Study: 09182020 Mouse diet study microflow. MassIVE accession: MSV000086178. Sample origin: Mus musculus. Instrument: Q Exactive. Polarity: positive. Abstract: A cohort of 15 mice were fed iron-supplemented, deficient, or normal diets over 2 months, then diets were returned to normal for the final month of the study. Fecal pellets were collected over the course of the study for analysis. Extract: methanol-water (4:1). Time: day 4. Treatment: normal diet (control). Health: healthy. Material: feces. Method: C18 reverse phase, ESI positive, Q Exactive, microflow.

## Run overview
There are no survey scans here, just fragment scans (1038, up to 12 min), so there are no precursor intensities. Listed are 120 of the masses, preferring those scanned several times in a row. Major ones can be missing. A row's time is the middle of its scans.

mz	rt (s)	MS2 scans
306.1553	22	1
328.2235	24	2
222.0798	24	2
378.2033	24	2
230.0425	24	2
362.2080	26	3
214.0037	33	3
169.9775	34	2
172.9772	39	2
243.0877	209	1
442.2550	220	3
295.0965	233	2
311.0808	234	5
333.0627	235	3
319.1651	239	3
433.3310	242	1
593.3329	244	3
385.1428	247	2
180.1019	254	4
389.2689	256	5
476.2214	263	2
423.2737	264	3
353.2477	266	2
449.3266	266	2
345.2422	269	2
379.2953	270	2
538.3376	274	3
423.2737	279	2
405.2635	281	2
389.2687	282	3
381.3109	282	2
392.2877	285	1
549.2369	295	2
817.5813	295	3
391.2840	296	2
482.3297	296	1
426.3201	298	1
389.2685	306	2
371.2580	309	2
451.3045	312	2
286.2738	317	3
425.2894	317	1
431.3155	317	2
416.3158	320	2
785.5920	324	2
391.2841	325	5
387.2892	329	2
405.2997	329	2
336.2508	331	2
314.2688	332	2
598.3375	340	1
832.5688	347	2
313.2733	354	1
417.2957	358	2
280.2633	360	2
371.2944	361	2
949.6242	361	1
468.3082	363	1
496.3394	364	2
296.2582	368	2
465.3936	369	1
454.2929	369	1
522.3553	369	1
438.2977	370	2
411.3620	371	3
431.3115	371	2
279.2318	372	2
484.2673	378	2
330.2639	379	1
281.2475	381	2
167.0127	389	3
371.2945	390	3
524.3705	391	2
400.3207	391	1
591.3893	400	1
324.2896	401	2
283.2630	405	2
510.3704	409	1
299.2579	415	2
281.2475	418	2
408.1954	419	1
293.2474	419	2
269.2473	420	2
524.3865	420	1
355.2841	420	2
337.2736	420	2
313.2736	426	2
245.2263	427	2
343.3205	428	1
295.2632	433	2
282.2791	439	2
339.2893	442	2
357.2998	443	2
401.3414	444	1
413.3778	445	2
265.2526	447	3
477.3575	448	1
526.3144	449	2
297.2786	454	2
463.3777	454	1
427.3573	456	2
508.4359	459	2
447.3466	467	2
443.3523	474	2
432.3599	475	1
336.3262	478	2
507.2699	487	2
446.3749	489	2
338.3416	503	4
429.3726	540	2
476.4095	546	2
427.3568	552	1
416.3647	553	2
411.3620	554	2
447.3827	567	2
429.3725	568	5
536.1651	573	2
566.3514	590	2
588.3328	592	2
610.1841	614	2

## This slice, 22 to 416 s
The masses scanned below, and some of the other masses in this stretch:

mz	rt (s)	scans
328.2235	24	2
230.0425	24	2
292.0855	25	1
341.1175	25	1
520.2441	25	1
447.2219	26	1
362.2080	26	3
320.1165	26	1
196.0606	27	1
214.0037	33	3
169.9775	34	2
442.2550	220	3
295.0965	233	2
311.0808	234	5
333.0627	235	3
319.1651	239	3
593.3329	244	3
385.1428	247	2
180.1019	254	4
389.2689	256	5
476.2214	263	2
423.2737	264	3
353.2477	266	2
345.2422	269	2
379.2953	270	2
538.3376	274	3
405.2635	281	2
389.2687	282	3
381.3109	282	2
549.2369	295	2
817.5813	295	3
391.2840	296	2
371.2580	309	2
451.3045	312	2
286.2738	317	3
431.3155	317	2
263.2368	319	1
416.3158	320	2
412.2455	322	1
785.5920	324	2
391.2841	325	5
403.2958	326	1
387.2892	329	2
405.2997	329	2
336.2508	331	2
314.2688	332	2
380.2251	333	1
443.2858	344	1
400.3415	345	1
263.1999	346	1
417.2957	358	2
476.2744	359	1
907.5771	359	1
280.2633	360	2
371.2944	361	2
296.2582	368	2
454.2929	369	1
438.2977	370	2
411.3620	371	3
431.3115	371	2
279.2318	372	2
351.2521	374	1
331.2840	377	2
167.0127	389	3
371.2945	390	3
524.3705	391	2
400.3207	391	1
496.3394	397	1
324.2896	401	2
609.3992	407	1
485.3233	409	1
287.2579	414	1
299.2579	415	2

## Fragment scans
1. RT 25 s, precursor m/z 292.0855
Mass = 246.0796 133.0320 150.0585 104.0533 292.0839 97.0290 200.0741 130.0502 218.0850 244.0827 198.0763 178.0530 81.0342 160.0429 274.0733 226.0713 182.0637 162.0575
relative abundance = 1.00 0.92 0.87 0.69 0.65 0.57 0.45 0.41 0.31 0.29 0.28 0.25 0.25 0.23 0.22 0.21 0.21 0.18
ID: Likely formula C11H17NO6S ([M+H]+, ion C11H18NO6S+).
Peak assignments: 292.0839 C11H18NO6S+ precursor; 246.0796 C10H16NO4S+ loss of CH2O2; 244.0827 C10H14NO6+ loss of CH4S; 226.0713 C10H12NO5+; 218.0850 C9H16NO3S+ loss of C2H2O3; 200.0741 C9H14NO2S+ loss of C2H4O4; 198.0763 C9H12NO4+ loss of C2H6O2S; 182.0637 C9H12NOS+ loss of C2H6O5; 178.0530 C6H12NO3S+ loss of C5H6O3; 160.0429 C6H10NO2S+ loss of C5H8O4; 150.0585 C5H12NO2S+ loss of C6H6O4; 133.0320 C5H9O2S+ loss of C6H9NO4; 130.0502 C5H8NO3+ loss of C6H10O3S; 104.0533 C4H10NS+ loss of C7H8O6; 97.0290 C5H5O2+ loss of C6H13NO4S; 81.0342 C5H5O+
Chance of each structure for C11H17NO6S [M+H]+: 0.10 CSCCC(NC(=O)C(=O)CCCC(=O)O)C(=O)O (in silico); 0.08 CSCCC(NC(=O)CCCC(=O)C(=O)O)C(=O)O (in silico); 0.82 none of these

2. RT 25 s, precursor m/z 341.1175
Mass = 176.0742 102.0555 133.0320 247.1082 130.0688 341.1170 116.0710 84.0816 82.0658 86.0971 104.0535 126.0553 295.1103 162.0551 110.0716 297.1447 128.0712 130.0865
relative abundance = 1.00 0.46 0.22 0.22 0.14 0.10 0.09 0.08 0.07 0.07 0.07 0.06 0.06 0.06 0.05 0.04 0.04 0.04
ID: Ion formula probably C15H21N2O5S+.
Peak assignments: 341.1170 C15H21N2O5S+ precursor; 297.1447 C14H21N2O5+ loss of CS; 247.1082 C13H15N2O3+ loss of C2H6O2S; 176.0742 C7H14NO2S+ loss of C8H7NO3; 162.0551 C9H8NO2+ loss of C6H13NO3S; 133.0320 C5H9O2S+; 130.0688 C6H12NS+; 128.0712 C6H10NO2+; 126.0553 C6H8NO2+; 116.0710 C5H10NO2+; 104.0535 C4H10NS+; 102.0555 C4H8NO2+; 86.0971 C5H12N+; 84.0816 C5H10N+; 82.0658 C5H8N+

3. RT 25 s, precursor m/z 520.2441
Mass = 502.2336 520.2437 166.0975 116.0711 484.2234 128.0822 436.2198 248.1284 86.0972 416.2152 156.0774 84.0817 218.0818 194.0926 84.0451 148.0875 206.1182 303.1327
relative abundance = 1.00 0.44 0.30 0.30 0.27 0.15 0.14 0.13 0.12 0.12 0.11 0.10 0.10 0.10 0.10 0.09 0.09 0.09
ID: Losses from the precursor: 2 H2O to 484.2234. Tentative formulas, best first: C29H34N3O6+ 0.77. If right, neutral C29H33N3O6, [M+H]+. Under C29H34N3O6+: peaks explained: 502.2336 C29H32N3O5+, 484.2234 C29H30N3O4+, 248.1284 C14H18NO3+, 218.0818 C12H12NO3+, 206.1182 C12H16NO2+, 194.0926 C9H12N3O2+, 166.0975 C8H12N3O+, 156.0774 C6H10N3O2+, 148.0875 C8H10N3+, 128.0822 C5H10N3O+, 116.0711 C5H10NO2+, 86.0972 C5H12N+, 84.0817 C5H10N+, 84.0451 C4H6NO+. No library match.

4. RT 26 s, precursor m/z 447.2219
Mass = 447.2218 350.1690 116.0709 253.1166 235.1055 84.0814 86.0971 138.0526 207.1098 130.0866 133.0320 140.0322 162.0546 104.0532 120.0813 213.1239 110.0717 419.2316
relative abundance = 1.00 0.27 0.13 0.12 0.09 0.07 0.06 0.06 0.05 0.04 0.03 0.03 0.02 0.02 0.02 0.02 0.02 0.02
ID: Likely formula C20H32N4O6 ([M+Na]+, ion C20H32N4NaO6+). This scan alone may not settle the call.
Peak assignments: 447.2218 C20H32N4NaO6+ precursor; 350.1690 C15H25N3NaO5+ loss of C5H7NO; 253.1166 C10H18N2NaO4+ loss of C10H14N2O2; 235.1055 C10H16N2NaO3+; 213.1239 C10H17N2O3+; 162.0546 C9H8NO2+; 140.0322 C4H7NNaO3+; 138.0526 C5H9NNaO2+; 130.0866 C6H12NO2+; 120.0813 C8H10N+; 116.0709 C5H10NO2+; 110.0717 C5H8N3+; 86.0971 C5H12N+; 84.0814 C5H10N+

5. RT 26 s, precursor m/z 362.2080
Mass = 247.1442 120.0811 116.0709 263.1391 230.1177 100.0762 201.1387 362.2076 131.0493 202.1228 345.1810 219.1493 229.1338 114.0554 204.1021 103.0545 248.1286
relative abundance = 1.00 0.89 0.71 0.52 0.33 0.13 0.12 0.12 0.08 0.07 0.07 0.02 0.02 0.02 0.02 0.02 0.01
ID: [M+H]+ of C19H27N3O4; a weak lead is Val-Phe-Pro, CC(C)C(N)C(=O)NC(Cc1ccccc1)C(=O)N1CCCC1C(=O)O or something close to it.
Peak assignments: 362.2076 C19H28N3O4+ precursor; 345.1810 C19H25N2O4+ loss of NH3; 263.1391 C14H19N2O3+ loss of C5H9NO; 247.1442 C14H19N2O2+ loss of C5H9NO2; 230.1177 C14H16NO2+ loss of C5H12N2O2; 202.1228 C13H16NO+ loss of C6H12N2O3; 201.1387 C13H17N2+ loss of C6H11NO4; 131.0493 C9H7O+; 120.0811 C8H10N+; 116.0709 C5H10NO2+; 100.0762 C5H10NO+

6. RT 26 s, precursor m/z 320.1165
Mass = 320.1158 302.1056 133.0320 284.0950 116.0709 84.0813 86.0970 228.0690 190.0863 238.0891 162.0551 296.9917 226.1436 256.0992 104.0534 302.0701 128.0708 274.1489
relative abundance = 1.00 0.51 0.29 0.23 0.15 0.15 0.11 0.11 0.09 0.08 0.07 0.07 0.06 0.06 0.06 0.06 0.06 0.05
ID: Losses from the precursor: H2O to 302.1056, 2 H2O to 284.0950. Tentative formulas, best first: C13H22NO6S+ 0.75. If right, neutral C13H21NO6S, [M+H]+. Under C13H22NO6S+: fragments: 302.1056 C13H20NO5S+, 284.0950 C13H18NO4S+, 238.0891 C12H16NO2S+, 228.0690 C10H14NO3S+, 226.1436 C12H20NO3+, 190.0863 C11H12NO2+, 162.0551 C9H8NO2+, 133.0320 C5H9O2S+, 128.0708 C6H10NO2+, 116.0709 C5H10NO2+, 104.0534 C4H10NS+, 86.0970 C5H12N+, 84.0813 C5H10N+. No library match.

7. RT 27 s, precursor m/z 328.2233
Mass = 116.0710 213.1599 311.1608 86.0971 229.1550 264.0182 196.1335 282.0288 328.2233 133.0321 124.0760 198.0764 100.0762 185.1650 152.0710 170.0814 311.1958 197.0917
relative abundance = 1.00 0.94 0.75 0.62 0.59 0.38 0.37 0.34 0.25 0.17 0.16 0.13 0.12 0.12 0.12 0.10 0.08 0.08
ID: Likely formula C16H29N3O4 ([M+H]+, ion C16H30N3O4+).
Peak assignments: 328.2233 C16H30N3O4+ precursor; 229.1550 C11H21N2O3+ loss of C5H9NO; 213.1599 C11H21N2O2+ loss of C5H9NO2; 198.0764 C9H12NO4+ loss of C7H18N2; 197.0917 C9H13N2O3+ loss of C7H17NO; 196.1335 C11H18NO2+ loss of C5H12N2O2; 185.1650 C10H21N2O+ loss of C6H9NO3; 170.0814 C8H12NO3+ loss of C8H18N2O; 152.0710 C8H10NO2+ loss of C8H20N2O2; 124.0760 C7H10NO+; 116.0710 C5H10NO2+; 100.0762 C5H10NO+; 86.0971 C5H12N+
Chance of each structure for C16H29N3O4 [M+H]+: 0.08 Leu-Val-Pro, CC(C)CC(N)C(=O)NC(C(=O)N1CCCC1C(=O)O)C(C)C; 0.06 Val-Leu-Pro, CC(C)CC(NC(=O)C(N)C(C)C)C(=O)N1CCCC1C(=O)O; 0.06 Ile-Val-Pro, CCC(C)C(N)C(=O)NC(C(=O)N1CCCC1C(=O)O)C(C)C; 0.03 Val-Ile-Pro, CCC(C)C(NC(=O)C(N)C(C)C)C(=O)N1CCCC1C(=O)O; 0.77 none of these

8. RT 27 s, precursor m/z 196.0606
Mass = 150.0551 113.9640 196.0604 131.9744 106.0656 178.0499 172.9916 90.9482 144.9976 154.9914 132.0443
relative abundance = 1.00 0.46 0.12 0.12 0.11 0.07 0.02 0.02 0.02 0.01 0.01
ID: Tentatively 4-(carboxymethylamino)benzoic acid, O=C(O)CNc1ccc(C(=O)O)cc1 (C9H9NO4, [M+H]+).
Peak assignments: 196.0604 C9H10NO4+ precursor; 178.0499 C9H8NO3+ loss of H2O; 150.0551 C8H8NO2+ loss of CH2O2; 106.0656 C7H8N+ loss of C2H2O4
Chance of each structure for C9H9NO4 [M+H]+: 0.54 4-(carboxymethylamino)benzoic acid, O=C(O)CNc1ccc(C(=O)O)cc1; 0.06 O=C(O)CNc1ccccc1C(=O)O; 0.40 none of these

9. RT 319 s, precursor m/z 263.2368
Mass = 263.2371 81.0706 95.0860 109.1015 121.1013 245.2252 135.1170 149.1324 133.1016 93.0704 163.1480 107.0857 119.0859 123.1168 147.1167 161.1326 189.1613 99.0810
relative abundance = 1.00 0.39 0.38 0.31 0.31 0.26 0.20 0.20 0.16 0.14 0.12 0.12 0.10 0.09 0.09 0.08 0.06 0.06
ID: Composition C18H31O+; not identified further. Likely class: Fatty Acyls.
Peak assignments: 263.2371 C18H31O+ precursor; 163.1480 C12H19+ loss of C6H12O; 161.1326 C12H17+ loss of C6H14O; 149.1324 C11H17+ loss of C7H14O; 147.1167 C11H15+ loss of C7H16O; 135.1170 C10H15+ loss of C8H16O; 133.1016 C10H13+ loss of C8H18O; 123.1168 C9H15+ loss of C9H16O; 119.0859 C9H11+ loss of C9H20O; 109.1015 C8H13+ loss of C10H18O; 107.0857 C8H11+ loss of C10H20O; 99.0810 C6H11O+ loss of C12H20; 95.0860 C7H11+ loss of C11H20O; 93.0704 C7H9+ loss of C11H22O; 81.0706 C6H9+ loss of C12H22O

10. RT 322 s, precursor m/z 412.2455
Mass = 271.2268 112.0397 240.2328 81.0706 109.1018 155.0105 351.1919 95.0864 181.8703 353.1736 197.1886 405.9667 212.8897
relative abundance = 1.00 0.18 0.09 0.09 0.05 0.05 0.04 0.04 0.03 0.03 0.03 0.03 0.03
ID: Lipid: LPE 13:0 (C18H38NO7P, [M+H]+).
Peak assignments: 271.2268 C16H31O3+ loss of C2H8NO4P; 240.2328 C15H30NO+ loss of C3H9O6P; 155.0105 C3H8O5P+; 112.0397 C5H6NO2+; 109.1018 C8H13+; 95.0864 C7H11+; 81.0706 C6H9+

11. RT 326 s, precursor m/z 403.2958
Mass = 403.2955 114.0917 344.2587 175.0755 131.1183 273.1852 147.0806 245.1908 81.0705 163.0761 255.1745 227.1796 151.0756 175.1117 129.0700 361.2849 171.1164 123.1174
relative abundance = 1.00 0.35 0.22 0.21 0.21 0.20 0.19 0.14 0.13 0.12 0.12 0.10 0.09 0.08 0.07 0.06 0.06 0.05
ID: Precursor ion composition C24H39N2O3+; no structure assigned.
Peak assignments: 403.2955 C24H39N2O3+ precursor; 361.2849 C22H37N2O2+ loss of C2H2O; 344.2587 C22H34NO2+ loss of C2H5NO; 273.1852 C18H25O2+ loss of C6H14N2O; 255.1745 C18H23O+ loss of C6H16N2O2; 245.1908 C17H25O+ loss of C7H14N2O2; 227.1796 C17H23+ loss of C7H16N2O3; 175.1117 C12H15O+; 175.0755 C11H11O2+; 171.1164 C13H15+; 163.0761 C10H11O2+; 151.0756 C9H11O2+; 147.0806 C10H11O+; 131.1183 C6H15N2O+; 129.0700 C10H9+; 123.1174 C9H15+; 114.0917 C6H12NO+; 81.0705 C6H9+

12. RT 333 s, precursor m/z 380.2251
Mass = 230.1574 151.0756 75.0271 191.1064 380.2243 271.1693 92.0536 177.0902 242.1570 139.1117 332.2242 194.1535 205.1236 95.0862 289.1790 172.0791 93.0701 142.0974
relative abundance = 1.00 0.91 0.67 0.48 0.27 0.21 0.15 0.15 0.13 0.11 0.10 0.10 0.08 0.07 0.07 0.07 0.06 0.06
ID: Likely formula C21H33NO3S ([M+H]+, ion C21H34NO3S+). Likely class: Benzopyrans.
Peak assignments: 380.2243 C21H34NO3S+ precursor; 271.1693 C18H23O2+; 242.1570 C13H24NOS+ loss of C8H10O2; 230.1574 C12H24NOS+ loss of C9H10O2; 205.1236 C13H17O2+ loss of C8H17NOS; 194.1535 C12H20NO+ loss of C9H14O2S; 191.1064 C12H15O2+ loss of C9H19NOS; 172.0791 C8H14NOS+; 151.0756 C9H11O2+; 139.1117 C9H15O+; 95.0862 C7H11+; 93.0701 C7H9+; 92.0536 C3H10NS+; 75.0271 C3H7S+
Chance of each structure for C21H33NO3S [M+H]+: 0.21 CSCCNC(=O)C(C)CCCC1(C)CCc2cc(O)c(C)c(C)c2O1 (in silico); 0.79 none of these

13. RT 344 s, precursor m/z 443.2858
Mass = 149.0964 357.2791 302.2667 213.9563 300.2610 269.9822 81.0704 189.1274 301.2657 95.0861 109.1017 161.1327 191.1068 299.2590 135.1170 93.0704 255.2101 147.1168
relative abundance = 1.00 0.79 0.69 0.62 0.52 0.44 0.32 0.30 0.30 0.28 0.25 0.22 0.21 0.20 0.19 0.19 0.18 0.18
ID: Losses from the precursor: C2H8NO4P to 302.2667. By mass alone: 161.1327 C12H17+, 149.0964 C10H13O+, 147.1168 C11H15+, 135.1170 C10H15+, 109.1017 C8H13+, 95.0861 C7H11+, 93.0704 C7H9+, 81.0704 C6H9+. No formula scored well. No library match.

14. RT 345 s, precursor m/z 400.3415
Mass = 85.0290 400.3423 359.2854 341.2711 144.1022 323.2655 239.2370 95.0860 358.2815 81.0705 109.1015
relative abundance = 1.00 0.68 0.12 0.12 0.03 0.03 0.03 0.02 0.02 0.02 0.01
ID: Composition C23H46NO4+; not identified further. Likely class: Fatty Acyls.
Peak assignments: 400.3423 C23H46NO4+ precursor; 85.0290 C4H5O2+

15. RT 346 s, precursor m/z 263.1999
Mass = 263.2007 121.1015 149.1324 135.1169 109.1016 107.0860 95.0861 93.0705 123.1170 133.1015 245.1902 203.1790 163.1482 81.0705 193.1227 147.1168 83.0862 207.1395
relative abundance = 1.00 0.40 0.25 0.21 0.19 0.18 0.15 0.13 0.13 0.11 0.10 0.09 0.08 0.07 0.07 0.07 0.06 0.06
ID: Composition C17H27O2+; not identified further.
Peak assignments: 263.2007 C17H27O2+ precursor; 245.1902 C17H25O+ loss of H2O; 203.1790 C15H23+ loss of C2H4O2; 193.1227 C12H17O2+ loss of C5H10; 163.1482 C12H19+ loss of C5H8O2; 149.1324 C11H17+ loss of C6H10O2; 147.1168 C11H15+ loss of C6H12O2; 135.1169 C10H15+ loss of C7H12O2; 133.1015 C10H13+ loss of C7H14O2; 123.1170 C9H15+ loss of C8H12O2; 109.1016 C8H13+ loss of C9H14O2; 107.0860 C8H11+ loss of C9H16O2; 95.0861 C7H11+ loss of C10H16O2; 93.0705 C7H9+ loss of C10H18O2; 83.0862 C6H11+ loss of C11H16O2; 81.0705 C6H9+ loss of C11H18O2

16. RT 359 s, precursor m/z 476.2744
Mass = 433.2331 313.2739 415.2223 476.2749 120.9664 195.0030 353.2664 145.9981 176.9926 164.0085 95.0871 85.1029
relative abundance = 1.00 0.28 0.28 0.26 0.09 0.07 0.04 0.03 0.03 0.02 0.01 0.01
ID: [M+Na]+ of LPE 16:0, C21H44NO7P; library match, given at the level the spectrum supports.
Peak assignments: 476.2749 C21H44NNaO7P+ precursor; 433.2331 C19H39NaO7P+ loss of C2H5N; 415.2223 C19H37NaO6P+ loss of C2H7NO; 353.2664 C19H38NaO4+ loss of C2H6NO3P; 313.2739 C19H37O3+ loss of C2H7NNaO4P; 195.0030 C3H9NaO6P+; 176.9926 C3H7NaO5P+; 164.0085 C2H8NNaO4P+; 145.9981 C2H6NNaO3P+

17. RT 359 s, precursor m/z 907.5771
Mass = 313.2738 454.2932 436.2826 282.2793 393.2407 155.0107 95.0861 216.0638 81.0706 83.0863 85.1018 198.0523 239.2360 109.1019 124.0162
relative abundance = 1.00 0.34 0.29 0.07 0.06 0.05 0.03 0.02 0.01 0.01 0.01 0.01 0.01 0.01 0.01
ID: Comes out with scan 16, and together they fit one molecule, C21H44NO7P, as [M+Na]+ there and [2M+H]+ here. That would make the ion C42H89N2O14P2+.
Peak assignments: 454.2932 C21H45NO7P+; 436.2826 C21H43NO6P+; 393.2407 C19H38O6P+; 313.2738 C19H37O3+; 282.2793 C18H36NO+; 155.0107 C3H8O5P+

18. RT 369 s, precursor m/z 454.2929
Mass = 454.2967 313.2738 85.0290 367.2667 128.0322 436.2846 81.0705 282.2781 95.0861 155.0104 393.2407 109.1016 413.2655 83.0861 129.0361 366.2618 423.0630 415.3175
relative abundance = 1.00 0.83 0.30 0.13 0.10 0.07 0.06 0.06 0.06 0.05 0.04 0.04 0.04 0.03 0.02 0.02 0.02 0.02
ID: Lipid: LPE 16:0 (C21H44NO7P, [M+H]+).
Peak assignments: 454.2967 C21H45NO7P+ precursor; 393.2407 C19H38O6P+ loss of C2H7NO; 313.2738 C19H37O3+ loss of C2H8NO4P; 155.0104 C3H8O5P+; 109.1016 C8H13+; 95.0861 C7H11+; 85.0290 C4H5O2+; 81.0705 C6H9+

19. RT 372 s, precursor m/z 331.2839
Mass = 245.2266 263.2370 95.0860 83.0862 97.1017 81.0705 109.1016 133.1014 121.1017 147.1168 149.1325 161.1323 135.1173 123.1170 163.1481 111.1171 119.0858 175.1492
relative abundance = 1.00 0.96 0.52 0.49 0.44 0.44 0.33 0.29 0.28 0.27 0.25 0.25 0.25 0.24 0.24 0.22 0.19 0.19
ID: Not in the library, but it fragments like Neodihydroprotolichesterinic acid (CC1C(=O)OC(CCCCCCCCCC(C)(C)C)C1C(=O)O) offset by +4.0313 = +H4. Likely C19H38O4, observed as [M+H]+. The formula is firmer than the structure.
Peak assignments: 263.2370 C18H31O+; 245.2266 C18H29+; 175.1492 C13H19+; 163.1481 C12H19+; 161.1323 C12H17+; 147.1168 C11H15+; 135.1173 C10H15+; 133.1014 C10H13+; 123.1170 C9H15+; 119.0858 C9H11+; 111.1171 C8H15+; 109.1016 C8H13+; 97.1017 C7H13+; 95.0860 C7H11+; 83.0862 C6H11+; 81.0705 C6H9+

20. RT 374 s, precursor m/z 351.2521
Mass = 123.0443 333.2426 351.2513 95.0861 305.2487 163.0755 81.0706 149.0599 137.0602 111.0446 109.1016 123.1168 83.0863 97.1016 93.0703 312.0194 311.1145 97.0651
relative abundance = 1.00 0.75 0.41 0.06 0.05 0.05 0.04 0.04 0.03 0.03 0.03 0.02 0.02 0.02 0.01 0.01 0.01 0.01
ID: Level 4: C21H35O4+.
Peak assignments: 351.2513 C21H35O4+ precursor; 333.2426 C21H33O3+ loss of H2O; 305.2487 C20H33O2+ loss of CH2O2; 163.0755 C10H11O2+ loss of C11H24O2; 123.0443 C7H7O2+; 95.0861 C7H11+; 81.0706 C6H9+

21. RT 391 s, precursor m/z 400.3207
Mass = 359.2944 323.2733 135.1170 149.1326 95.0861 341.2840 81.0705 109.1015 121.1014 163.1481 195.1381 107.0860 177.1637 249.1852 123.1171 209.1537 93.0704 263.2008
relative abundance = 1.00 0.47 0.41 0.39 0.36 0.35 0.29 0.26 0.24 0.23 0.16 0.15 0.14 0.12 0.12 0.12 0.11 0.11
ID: Composition C26H42NO2+; not identified further. This scan alone may not settle the call.
Peak assignments: 359.2944 C24H39O2+ loss of C2H3N; 341.2840 C24H37O+ loss of C2H5NO; 323.2733 C24H35+ loss of C2H7NO2; 263.2008 C17H27O2+ loss of C9H15N; 249.1852 C16H25O2+ loss of C10H17N; 209.1537 C13H21O2+ loss of C13H21N; 195.1381 C12H19O2+; 177.1637 C13H21+; 163.1481 C12H19+; 149.1326 C11H17+; 135.1170 C10H15+; 123.1171 C9H15+; 109.1015 C8H13+; 107.0860 C8H11+; 95.0861 C7H11+; 93.0704 C7H9+; 81.0705 C6H9+

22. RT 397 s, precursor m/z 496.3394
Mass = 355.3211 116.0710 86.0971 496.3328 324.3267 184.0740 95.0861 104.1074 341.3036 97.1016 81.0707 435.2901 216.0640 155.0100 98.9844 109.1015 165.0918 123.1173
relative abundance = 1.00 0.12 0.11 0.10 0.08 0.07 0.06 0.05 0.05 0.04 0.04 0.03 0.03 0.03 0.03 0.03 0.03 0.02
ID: Composition C24H51NO7P+; not identified further.
Peak assignments: 355.3211 C22H43O3+ loss of C2H8NO4P; 324.3267 C21H42NO+ loss of C3H9O6P; 184.0740 C5H15NO4P+; 116.0710 C5H10NO2+; 104.1074 C5H14NO+; 97.1016 C7H13+; 95.0861 C7H11+; 86.0971 C5H12N+; 81.0707 C6H9+

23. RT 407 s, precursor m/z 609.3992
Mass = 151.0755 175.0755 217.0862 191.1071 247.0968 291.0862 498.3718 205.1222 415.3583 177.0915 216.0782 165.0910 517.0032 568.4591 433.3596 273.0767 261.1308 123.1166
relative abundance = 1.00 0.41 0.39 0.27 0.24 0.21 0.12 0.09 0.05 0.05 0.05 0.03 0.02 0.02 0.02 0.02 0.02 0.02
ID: Likely formula C34H56O9 ([M+H]+, ion C34H57O9+). Likely class: Prenol lipids.
Peak assignments: 498.3718 C32H50O4+•; 415.3583 C28H47O2+ loss of C6H10O7; 291.0862 C15H15O6+; 247.0968 C14H15O4+; 217.0862 C13H13O3+; 205.1222 C13H17O2+; 191.1071 C12H15O2+; 177.0915 C11H13O2+; 175.0755 C11H11O2+; 151.0755 C9H11O2+

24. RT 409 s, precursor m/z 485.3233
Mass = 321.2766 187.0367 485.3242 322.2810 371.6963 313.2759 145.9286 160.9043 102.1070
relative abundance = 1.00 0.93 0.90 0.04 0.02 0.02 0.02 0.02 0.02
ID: Composition C28H46NaO5+; not identified further. This ion alone may not settle the call.
Peak assignments: 485.3242 C28H46NaO5+ precursor; 321.2766 C19H38NaO2+ loss of C9H8O3; 187.0367 C9H8NaO3+

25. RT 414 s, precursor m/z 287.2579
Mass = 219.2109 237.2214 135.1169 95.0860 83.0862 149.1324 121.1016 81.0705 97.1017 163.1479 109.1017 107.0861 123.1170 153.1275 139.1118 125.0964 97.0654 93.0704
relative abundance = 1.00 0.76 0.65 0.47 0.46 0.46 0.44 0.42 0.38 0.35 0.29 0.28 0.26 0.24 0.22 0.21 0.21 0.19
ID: Likely formula C17H34O3 ([M+H]+, ion C17H35O3+).
Peak assignments: 237.2214 C16H29O+; 219.2109 C16H27+; 153.1275 C10H17O+; 149.1324 C11H17+; 139.1118 C9H15O+; 135.1169 C10H15+; 125.0964 C8H13O+; 123.1170 C9H15+; 109.1017 C8H13+; 107.0861 C8H11+; 97.1017 C7H13+ loss of C10H22O3; 97.0654 C6H9O+; 95.0860 C7H11+; 93.0704 C7H9+; 83.0862 C6H11+; 81.0705 C6H9+

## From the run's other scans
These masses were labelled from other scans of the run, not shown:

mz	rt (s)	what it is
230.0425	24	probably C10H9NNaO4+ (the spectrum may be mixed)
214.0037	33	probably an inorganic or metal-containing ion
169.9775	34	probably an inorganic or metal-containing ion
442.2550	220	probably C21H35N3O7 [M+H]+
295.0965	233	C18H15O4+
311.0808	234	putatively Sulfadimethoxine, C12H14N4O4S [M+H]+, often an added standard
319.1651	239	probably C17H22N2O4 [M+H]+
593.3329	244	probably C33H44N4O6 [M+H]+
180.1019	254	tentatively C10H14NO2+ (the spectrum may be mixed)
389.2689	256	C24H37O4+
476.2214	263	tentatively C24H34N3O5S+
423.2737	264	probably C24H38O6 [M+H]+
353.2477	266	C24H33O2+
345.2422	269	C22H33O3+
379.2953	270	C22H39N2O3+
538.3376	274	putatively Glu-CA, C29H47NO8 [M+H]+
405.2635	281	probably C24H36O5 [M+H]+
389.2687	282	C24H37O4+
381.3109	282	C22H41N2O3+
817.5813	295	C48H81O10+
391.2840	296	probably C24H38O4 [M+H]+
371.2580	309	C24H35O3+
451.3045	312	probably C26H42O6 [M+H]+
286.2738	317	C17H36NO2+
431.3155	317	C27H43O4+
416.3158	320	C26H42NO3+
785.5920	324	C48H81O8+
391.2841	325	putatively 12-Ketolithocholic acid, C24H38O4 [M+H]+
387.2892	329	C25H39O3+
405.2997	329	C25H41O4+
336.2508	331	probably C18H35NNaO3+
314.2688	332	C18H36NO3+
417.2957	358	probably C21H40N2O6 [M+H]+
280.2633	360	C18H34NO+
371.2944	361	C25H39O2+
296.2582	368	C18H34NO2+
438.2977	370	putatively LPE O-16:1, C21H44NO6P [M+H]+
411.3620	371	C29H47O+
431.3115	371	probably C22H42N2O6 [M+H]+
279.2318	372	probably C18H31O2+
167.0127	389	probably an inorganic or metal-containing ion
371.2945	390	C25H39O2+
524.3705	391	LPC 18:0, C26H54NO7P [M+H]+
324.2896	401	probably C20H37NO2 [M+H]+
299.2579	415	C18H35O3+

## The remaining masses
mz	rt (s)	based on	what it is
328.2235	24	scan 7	probably C16H29N3O4 [M+H]+
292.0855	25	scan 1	probably C11H17NO6S [M+H]+
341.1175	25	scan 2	tentatively C15H21N2O5S+
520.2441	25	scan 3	unlabelled
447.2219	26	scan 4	probably C20H32N4O6 [M+Na]+
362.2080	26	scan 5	tentatively Val-Phe-Pro or an isomer, C19H27N3O4 [M+H]+
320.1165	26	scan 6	unlabelled
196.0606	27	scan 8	tentatively 4-(carboxymethylamino)benzoic acid, C9H9NO4 [M+H]+
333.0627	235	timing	probably [M+Na]+ of the molecule that gives 311.0808 (putatively Sulfadimethoxine), often an added standard
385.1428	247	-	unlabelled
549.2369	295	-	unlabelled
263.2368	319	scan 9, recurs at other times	C18H31O+ (perhaps background, or a peak's tail)
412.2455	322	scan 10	LPE 13:0, C18H38NO7P [M+H]+
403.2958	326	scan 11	C24H39N2O3+
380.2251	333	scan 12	probably C21H33NO3S [M+H]+
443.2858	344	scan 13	unlabelled
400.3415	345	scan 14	C23H46NO4+
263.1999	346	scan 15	C17H27O2+
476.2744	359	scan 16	putatively LPE 16:0, C21H44NO7P [M+Na]+
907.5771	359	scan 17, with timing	probably [2M+H]+ of the molecule that gives 476.2744 (putatively LPE 16:0)
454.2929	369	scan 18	LPE 16:0, C21H44NO7P [M+H]+
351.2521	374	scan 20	C21H35O4+
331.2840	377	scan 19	probably C19H38O4 [M+H]+
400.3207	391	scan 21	probably C26H42NO2+
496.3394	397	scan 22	C24H51NO7P+
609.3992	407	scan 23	probably C34H56O9 [M+H]+
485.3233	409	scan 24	probably C28H46NaO5+
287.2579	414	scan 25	probably C17H34O3 [M+H]+

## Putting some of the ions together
- At 234 s, 2 masses probably come from one molecule, putatively Sulfadimethoxine (C12H14N4O4S), often an added standard: 311.0808 [M+H]+ and 333.0627 [M+Na]+.
- At 359 s, 2 masses probably come from one molecule, putatively LPE 16:0 (C21H44NO7P): 476.2744 [M+Na]+ and 907.5771 [2M+H]+.